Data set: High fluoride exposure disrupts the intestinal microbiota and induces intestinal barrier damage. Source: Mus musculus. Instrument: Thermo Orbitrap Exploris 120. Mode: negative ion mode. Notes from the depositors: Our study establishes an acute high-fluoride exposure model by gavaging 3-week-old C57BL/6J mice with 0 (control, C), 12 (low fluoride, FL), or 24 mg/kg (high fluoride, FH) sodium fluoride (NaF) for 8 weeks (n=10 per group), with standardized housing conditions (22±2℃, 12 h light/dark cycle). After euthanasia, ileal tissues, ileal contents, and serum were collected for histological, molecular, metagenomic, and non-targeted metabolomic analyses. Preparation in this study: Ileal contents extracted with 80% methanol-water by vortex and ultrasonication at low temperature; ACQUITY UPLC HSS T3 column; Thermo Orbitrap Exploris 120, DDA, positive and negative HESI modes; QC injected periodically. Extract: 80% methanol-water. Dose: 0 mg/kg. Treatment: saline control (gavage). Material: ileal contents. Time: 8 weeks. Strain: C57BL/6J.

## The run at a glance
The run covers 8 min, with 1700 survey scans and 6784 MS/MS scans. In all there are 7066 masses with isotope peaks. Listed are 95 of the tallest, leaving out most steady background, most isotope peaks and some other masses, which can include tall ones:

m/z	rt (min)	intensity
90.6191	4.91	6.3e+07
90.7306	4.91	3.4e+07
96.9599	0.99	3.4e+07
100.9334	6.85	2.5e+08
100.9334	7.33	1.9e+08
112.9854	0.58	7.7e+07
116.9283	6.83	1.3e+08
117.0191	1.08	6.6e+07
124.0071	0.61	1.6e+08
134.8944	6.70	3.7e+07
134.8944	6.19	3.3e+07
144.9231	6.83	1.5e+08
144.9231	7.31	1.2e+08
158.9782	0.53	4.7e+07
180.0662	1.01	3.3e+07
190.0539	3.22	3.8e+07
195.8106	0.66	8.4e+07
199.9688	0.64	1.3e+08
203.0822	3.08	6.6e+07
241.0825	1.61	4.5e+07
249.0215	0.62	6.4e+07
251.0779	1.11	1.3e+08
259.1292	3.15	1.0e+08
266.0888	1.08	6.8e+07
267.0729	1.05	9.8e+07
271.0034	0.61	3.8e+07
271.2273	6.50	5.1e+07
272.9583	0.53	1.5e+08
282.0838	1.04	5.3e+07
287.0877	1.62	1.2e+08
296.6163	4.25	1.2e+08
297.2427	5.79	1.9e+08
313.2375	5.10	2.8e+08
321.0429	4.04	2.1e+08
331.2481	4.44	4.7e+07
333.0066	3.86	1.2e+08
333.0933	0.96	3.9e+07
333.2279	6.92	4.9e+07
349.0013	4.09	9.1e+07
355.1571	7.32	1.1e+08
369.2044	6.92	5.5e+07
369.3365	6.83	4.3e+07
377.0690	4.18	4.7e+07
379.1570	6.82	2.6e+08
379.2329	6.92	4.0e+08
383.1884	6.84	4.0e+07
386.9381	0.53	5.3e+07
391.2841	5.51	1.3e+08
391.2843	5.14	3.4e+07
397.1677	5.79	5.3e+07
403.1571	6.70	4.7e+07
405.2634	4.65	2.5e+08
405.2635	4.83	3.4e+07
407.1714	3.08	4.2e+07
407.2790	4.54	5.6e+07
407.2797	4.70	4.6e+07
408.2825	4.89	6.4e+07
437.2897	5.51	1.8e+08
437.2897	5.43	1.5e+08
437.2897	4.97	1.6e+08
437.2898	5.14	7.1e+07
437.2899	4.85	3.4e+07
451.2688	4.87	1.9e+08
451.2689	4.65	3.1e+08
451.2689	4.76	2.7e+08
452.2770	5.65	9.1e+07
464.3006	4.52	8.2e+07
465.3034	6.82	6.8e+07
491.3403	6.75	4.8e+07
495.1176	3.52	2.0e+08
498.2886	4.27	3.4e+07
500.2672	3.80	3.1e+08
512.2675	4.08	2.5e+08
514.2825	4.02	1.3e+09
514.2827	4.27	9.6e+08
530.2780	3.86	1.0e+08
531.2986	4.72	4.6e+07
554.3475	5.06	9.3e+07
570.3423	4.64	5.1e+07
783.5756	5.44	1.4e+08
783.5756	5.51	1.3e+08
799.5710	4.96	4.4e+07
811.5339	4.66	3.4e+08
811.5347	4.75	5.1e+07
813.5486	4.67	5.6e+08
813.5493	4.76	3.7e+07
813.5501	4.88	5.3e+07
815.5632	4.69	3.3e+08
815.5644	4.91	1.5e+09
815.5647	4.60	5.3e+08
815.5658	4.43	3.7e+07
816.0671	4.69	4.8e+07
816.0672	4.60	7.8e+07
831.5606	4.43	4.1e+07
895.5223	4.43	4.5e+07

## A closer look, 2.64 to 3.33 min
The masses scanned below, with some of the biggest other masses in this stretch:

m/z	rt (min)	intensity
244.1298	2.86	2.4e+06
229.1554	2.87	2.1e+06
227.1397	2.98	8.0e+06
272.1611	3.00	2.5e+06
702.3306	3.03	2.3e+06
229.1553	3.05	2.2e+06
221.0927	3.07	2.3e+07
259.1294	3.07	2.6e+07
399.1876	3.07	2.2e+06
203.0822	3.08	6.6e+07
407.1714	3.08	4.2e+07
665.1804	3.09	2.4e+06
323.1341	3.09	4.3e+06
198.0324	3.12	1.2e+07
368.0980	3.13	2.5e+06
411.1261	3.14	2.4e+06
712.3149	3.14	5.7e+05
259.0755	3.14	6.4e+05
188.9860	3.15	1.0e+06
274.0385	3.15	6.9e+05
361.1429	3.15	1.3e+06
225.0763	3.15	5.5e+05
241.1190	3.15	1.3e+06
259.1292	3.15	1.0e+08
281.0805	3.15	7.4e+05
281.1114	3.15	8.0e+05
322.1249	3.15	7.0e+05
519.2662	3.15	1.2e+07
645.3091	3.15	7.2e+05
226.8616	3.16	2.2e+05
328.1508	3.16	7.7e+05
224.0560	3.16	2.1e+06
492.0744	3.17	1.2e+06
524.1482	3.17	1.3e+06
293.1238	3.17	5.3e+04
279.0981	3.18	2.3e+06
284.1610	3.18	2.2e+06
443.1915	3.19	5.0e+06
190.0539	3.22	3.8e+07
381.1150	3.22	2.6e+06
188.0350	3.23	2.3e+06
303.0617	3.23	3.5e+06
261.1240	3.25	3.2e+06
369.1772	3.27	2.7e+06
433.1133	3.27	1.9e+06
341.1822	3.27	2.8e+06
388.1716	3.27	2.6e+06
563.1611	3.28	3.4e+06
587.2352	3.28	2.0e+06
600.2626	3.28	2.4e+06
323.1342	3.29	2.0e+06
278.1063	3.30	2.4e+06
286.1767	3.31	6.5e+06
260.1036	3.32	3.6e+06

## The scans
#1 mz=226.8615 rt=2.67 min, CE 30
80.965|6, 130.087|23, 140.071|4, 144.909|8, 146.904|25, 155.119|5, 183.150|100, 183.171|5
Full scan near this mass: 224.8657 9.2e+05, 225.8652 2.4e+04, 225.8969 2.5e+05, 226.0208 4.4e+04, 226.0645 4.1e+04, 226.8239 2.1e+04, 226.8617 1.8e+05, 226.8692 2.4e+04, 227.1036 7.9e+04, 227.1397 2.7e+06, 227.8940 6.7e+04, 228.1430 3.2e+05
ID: Reads as inorganic or metal-containing ion. A better scan would help confirm this. Confidence 0.78. The spectrum may be mixed.

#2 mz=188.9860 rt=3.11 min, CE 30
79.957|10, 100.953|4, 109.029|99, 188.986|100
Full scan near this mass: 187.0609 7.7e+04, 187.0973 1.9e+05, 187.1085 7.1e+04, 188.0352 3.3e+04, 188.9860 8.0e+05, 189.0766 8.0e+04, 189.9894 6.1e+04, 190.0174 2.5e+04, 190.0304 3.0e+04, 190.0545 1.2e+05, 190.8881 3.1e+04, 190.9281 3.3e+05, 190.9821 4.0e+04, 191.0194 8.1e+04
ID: Ion C6H5O5S-, likely [M-H]- of C6H6O5S; structure open. Confidence 0.99.
Ranked candidates for C6H6O5S [M-H]-:
13% Pyrocatechol sulfate, O=S(=O)(O)Oc1ccccc1O
8% resorcinol sulfate, O=S(=O)(O)Oc1cccc(O)c1
4% Quinol sulfate, O=S(=O)(O)Oc1ccc(O)cc1
75% none of these

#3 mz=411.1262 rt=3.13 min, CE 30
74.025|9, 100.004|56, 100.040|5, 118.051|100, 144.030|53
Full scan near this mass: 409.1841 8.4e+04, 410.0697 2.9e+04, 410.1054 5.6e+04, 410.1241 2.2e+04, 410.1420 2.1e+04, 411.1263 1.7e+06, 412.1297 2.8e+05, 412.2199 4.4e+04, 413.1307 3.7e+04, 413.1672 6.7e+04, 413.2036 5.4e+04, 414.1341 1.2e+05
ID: Likely N6-Threonylcarbamoyladenosine, CC(O)C(NC(=O)Nc1ncnc2c1ncn2C1OC(CO)C(O)C1O)C(=O)O (C15H20N6O8, [M-H]-). Confidence 0.86. Class: Purine nucleosides.
Ranked candidates for C15H20N6O8 [M-H]-:
86% N6-Threonylcarbamoyladenosine, CC(O)C(NC(=O)Nc1ncnc2c1ncn2C1OC(CO)C(O)C1O)C(=O)O
14% none of these

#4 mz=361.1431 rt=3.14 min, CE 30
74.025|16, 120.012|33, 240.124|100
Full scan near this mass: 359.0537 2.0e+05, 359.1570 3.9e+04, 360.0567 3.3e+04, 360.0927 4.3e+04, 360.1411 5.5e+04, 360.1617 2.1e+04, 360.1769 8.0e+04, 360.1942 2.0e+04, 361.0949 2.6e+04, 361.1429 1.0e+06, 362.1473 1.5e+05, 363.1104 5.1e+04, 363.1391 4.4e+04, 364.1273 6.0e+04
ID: Ion formula probably C15H25N2O6S-. Confidence 0.52.

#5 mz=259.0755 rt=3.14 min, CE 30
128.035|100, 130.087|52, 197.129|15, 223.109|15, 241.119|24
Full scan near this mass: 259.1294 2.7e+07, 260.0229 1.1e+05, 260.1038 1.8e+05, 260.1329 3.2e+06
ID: [M-H]- of C10H16N2O4S; a weak lead is PyroGlu-Met, CSCCC(NC(=O)C1CCC(=O)N1)C(=O)O or something close to it. Confidence 0.66. Class: Carboxylic acids and derivatives. A better scan would help confirm this. The spectrum may be mixed.

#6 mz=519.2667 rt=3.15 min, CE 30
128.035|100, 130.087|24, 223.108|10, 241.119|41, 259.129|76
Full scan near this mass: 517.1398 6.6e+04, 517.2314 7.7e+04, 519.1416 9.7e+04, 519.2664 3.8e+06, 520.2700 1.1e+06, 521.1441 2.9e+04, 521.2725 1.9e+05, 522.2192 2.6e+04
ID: Composition C22H39N4O10-; not identified further. Confidence 0.99. Class: Carboxylic acids and derivatives.

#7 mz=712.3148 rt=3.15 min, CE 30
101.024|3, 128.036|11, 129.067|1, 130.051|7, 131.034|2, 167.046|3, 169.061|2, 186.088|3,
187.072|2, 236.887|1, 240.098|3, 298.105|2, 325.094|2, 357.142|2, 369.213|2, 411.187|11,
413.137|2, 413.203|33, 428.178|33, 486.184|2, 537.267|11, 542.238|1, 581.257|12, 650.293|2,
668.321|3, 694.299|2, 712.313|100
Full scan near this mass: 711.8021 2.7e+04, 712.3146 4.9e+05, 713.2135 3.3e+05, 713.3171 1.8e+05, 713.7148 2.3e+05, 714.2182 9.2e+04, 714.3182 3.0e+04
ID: No annotation.

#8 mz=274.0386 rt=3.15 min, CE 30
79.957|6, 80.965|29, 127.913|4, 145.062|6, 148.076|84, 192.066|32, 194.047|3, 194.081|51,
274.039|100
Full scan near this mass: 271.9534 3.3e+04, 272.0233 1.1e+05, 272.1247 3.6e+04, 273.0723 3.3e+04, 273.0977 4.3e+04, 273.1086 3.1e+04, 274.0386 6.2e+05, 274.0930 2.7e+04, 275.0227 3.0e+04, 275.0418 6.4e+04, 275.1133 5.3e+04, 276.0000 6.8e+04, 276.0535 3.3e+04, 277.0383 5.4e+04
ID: Fragments: 194.081 C10H12NO3-, 192.066 C10H10NO3-, 148.076 C9H10NO-. Composition C10H12NO6S-; not identified further. Confidence 1.00. Class: Carboxylic acids and derivatives.

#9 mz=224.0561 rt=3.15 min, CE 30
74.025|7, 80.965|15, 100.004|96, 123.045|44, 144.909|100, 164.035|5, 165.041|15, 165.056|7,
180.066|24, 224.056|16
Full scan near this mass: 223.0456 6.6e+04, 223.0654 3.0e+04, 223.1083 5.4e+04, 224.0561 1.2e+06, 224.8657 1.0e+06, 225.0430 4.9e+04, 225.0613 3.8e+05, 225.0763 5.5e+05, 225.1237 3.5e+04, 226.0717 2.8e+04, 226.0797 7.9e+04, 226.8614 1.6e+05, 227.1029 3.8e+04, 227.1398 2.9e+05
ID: Losses from the precursor: CO2 to 180.066.

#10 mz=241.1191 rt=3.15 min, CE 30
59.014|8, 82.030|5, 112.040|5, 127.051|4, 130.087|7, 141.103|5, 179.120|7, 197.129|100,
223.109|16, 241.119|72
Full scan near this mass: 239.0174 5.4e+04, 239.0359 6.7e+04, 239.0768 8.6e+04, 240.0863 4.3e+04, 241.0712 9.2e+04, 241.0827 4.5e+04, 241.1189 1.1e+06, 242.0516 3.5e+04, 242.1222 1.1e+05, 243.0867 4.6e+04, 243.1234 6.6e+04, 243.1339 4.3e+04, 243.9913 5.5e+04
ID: Elutes with scan 6, which has this ion among its fragments, so it may be a piece broken off in the ion source. Without that clue: Composition C11H17N2O4-; not identified further. Confidence 1.00. Class: Carboxylic acids and derivatives.

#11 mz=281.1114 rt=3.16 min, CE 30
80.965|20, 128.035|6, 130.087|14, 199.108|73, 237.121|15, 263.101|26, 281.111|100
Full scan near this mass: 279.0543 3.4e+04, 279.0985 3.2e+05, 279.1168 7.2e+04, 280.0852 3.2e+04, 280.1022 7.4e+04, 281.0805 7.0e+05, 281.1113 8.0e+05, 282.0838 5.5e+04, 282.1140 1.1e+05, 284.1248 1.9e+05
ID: Composition C11H18N2NaO5-; not identified further. Confidence 0.97. Class: Carboxylic acids and derivatives. Another ion of the same compound would help confirm this.

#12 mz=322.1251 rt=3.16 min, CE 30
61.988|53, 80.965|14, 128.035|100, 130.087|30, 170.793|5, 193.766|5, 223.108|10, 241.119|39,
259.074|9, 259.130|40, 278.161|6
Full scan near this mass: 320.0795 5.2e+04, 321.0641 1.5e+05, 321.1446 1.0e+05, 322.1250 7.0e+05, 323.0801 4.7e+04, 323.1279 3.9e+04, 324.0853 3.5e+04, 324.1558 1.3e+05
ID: No annotation.

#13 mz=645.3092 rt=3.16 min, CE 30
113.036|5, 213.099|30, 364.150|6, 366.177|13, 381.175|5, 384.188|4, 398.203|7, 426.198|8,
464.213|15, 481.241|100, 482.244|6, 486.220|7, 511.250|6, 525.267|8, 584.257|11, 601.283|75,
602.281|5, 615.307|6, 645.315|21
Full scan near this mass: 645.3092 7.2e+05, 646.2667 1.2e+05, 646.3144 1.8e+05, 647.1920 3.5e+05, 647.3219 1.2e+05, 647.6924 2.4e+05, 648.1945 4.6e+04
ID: Not annotated.

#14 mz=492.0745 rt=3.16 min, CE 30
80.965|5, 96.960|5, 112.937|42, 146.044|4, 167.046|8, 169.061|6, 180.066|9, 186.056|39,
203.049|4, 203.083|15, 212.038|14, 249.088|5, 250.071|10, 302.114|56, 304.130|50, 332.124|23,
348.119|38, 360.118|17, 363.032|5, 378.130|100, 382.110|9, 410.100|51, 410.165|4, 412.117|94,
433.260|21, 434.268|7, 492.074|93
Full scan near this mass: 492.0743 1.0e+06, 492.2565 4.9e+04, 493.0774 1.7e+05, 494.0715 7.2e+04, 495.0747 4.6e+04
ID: Losses from the precursor: SO3 to 412.117. Tentative formulas, best first: C17H22N3O10S2- 0.58. The first would be C17H23N3O10S2 as [M-H]-.

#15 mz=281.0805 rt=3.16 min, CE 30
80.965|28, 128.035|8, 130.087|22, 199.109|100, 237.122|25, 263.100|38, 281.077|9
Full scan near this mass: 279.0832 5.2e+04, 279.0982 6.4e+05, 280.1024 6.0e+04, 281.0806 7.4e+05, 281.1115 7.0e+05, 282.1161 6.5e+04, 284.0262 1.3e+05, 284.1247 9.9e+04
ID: Peaks explained: 199.109 C9H15N2O3-, 80.965 HO3S-. Ion C9H17N2O6S-, likely [M-H]- of C9H18N2O6S; structure open. Confidence 0.90. Class: Carboxylic acids and derivatives.
Ranked candidates for C9H18N2O6S [M-H]-:
26% 2-[(2-amino-3-sulfopropanoyl)amino]-3-methylpentanoic acid, CCC(C)C(NC(=O)C(N)CS(=O)(=O)O)C(=O)O
8% CC(C)CC(NC(=O)C(N)CS(=O)(=O)O)C(=O)O (in silico)
66% none of these

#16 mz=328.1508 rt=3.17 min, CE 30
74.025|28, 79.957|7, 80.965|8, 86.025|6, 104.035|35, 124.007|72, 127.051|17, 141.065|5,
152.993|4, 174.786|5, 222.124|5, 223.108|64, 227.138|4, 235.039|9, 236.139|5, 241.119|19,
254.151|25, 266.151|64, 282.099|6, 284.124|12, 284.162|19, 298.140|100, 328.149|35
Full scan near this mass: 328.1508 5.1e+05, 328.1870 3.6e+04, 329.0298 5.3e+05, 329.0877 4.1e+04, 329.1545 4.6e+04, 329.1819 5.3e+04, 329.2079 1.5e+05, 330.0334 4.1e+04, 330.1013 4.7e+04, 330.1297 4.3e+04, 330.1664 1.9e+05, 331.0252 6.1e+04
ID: Assigned product ions: 298.140 C13H20N3O5-, 266.151 C13H20N3O3-, 223.108 C11H15N2O3-. Ion C14H22N3O6-, likely [M-H]- of C14H23N3O6; structure open. Confidence 0.96.

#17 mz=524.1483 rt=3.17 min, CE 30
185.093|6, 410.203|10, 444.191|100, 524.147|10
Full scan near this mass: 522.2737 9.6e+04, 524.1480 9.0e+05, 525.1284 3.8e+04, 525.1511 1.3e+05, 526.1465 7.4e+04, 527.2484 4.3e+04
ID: Losses from the precursor: SO3 to 444.191. Tentative formulas, best first: C28H31NO3PS2- 0.46.

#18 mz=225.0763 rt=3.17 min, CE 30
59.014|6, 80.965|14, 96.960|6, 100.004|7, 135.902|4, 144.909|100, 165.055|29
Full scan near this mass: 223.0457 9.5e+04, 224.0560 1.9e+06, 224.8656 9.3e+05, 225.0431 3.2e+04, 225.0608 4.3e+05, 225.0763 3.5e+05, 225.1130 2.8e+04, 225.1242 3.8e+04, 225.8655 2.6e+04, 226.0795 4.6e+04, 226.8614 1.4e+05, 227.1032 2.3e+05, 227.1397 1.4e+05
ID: No annotation. The spectrum may be mixed.

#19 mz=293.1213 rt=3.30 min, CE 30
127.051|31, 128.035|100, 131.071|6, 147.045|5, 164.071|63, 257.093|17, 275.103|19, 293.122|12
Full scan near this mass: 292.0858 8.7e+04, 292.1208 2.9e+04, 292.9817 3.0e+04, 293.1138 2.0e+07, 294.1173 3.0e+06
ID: Not annotated. The spectrum may be mixed.

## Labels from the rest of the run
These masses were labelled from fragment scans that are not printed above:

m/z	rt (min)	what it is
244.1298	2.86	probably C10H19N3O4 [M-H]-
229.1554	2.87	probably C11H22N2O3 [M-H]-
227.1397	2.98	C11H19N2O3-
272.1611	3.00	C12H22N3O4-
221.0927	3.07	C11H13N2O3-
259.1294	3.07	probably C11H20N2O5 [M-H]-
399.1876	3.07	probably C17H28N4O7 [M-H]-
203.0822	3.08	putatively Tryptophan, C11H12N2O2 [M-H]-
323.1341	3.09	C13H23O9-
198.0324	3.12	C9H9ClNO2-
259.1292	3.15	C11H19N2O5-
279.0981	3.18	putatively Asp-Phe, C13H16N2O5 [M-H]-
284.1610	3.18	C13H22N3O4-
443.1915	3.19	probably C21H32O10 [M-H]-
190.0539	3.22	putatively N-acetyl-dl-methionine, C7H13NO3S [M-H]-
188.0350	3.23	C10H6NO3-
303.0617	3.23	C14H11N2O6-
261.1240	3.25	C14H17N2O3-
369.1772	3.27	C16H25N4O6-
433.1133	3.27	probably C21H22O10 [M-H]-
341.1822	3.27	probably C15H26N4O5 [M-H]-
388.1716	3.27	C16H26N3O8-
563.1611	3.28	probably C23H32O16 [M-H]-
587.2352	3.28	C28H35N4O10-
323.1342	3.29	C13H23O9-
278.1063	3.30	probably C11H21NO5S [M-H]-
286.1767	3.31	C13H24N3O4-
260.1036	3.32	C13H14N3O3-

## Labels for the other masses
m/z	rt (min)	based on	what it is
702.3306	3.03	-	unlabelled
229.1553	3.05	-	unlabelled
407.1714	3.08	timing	probably [2M-H]- of the molecule that gives 203.0822 (putatively Tryptophan)
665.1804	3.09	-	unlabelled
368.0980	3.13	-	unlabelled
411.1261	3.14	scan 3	likely N6-Threonylcarbamoyladenosine, C15H20N6O8 [M-H]-
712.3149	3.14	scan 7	unlabelled
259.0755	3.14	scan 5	tentatively PyroGlu-Met or an isomer, C10H16N2O4S [M-H]- (the spectrum may be mixed)
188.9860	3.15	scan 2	probably C6H6O5S [M-H]-
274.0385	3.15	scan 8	C10H12NO6S-
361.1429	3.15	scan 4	tentatively C15H25N2O6S-
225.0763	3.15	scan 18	unlabelled
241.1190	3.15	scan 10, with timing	C11H17N2O4-, probably an in-source fragment of the molecule that gives 519.2662 (C22H39N4O10-)
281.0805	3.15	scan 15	probably C9H18N2O6S [M-H]-
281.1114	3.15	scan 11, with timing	probably [M+Na-2H]- of the molecule that gives 259.1292 (C11H20N2O5)
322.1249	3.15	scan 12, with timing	probably [M+NO3]- of the molecule that gives 259.1292 (C11H20N2O5)
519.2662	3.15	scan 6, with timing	probably [2M-H]- of the molecule that gives 259.1292 (C11H20N2O5)
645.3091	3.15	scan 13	unlabelled
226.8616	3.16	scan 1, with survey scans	probably an isotope peak of 224.8658
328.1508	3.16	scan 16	probably C14H23N3O6 [M-H]-
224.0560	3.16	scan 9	unlabelled
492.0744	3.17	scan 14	unlabelled
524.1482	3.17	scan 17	unlabelled
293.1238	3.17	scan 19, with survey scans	probably an isotope peak of 291.1267
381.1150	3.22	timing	probably [2M-H]- of the molecule that gives 190.0539 (putatively N-acetyl-dl-methionine)
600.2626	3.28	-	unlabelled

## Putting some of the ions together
- At 3.08 min, 2 masses probably come from one molecule, putatively Tryptophan (C11H12N2O2): 203.0822 [M-H]- and 407.1714 [2M-H]-.
- At 3.15 min, 4 masses probably come from one molecule, C11H20N2O5: 259.1292 [M-H]-, 322.1249 [M+NO3]-, 281.1114 [M+Na-2H]- and 519.2662 [2M-H]-.
- At 3.22 min, 2 masses probably come from one molecule, putatively N-acetyl-dl-methionine (C7H13NO3S): 190.0539 [M-H]- and 381.1150 [2M-H]-.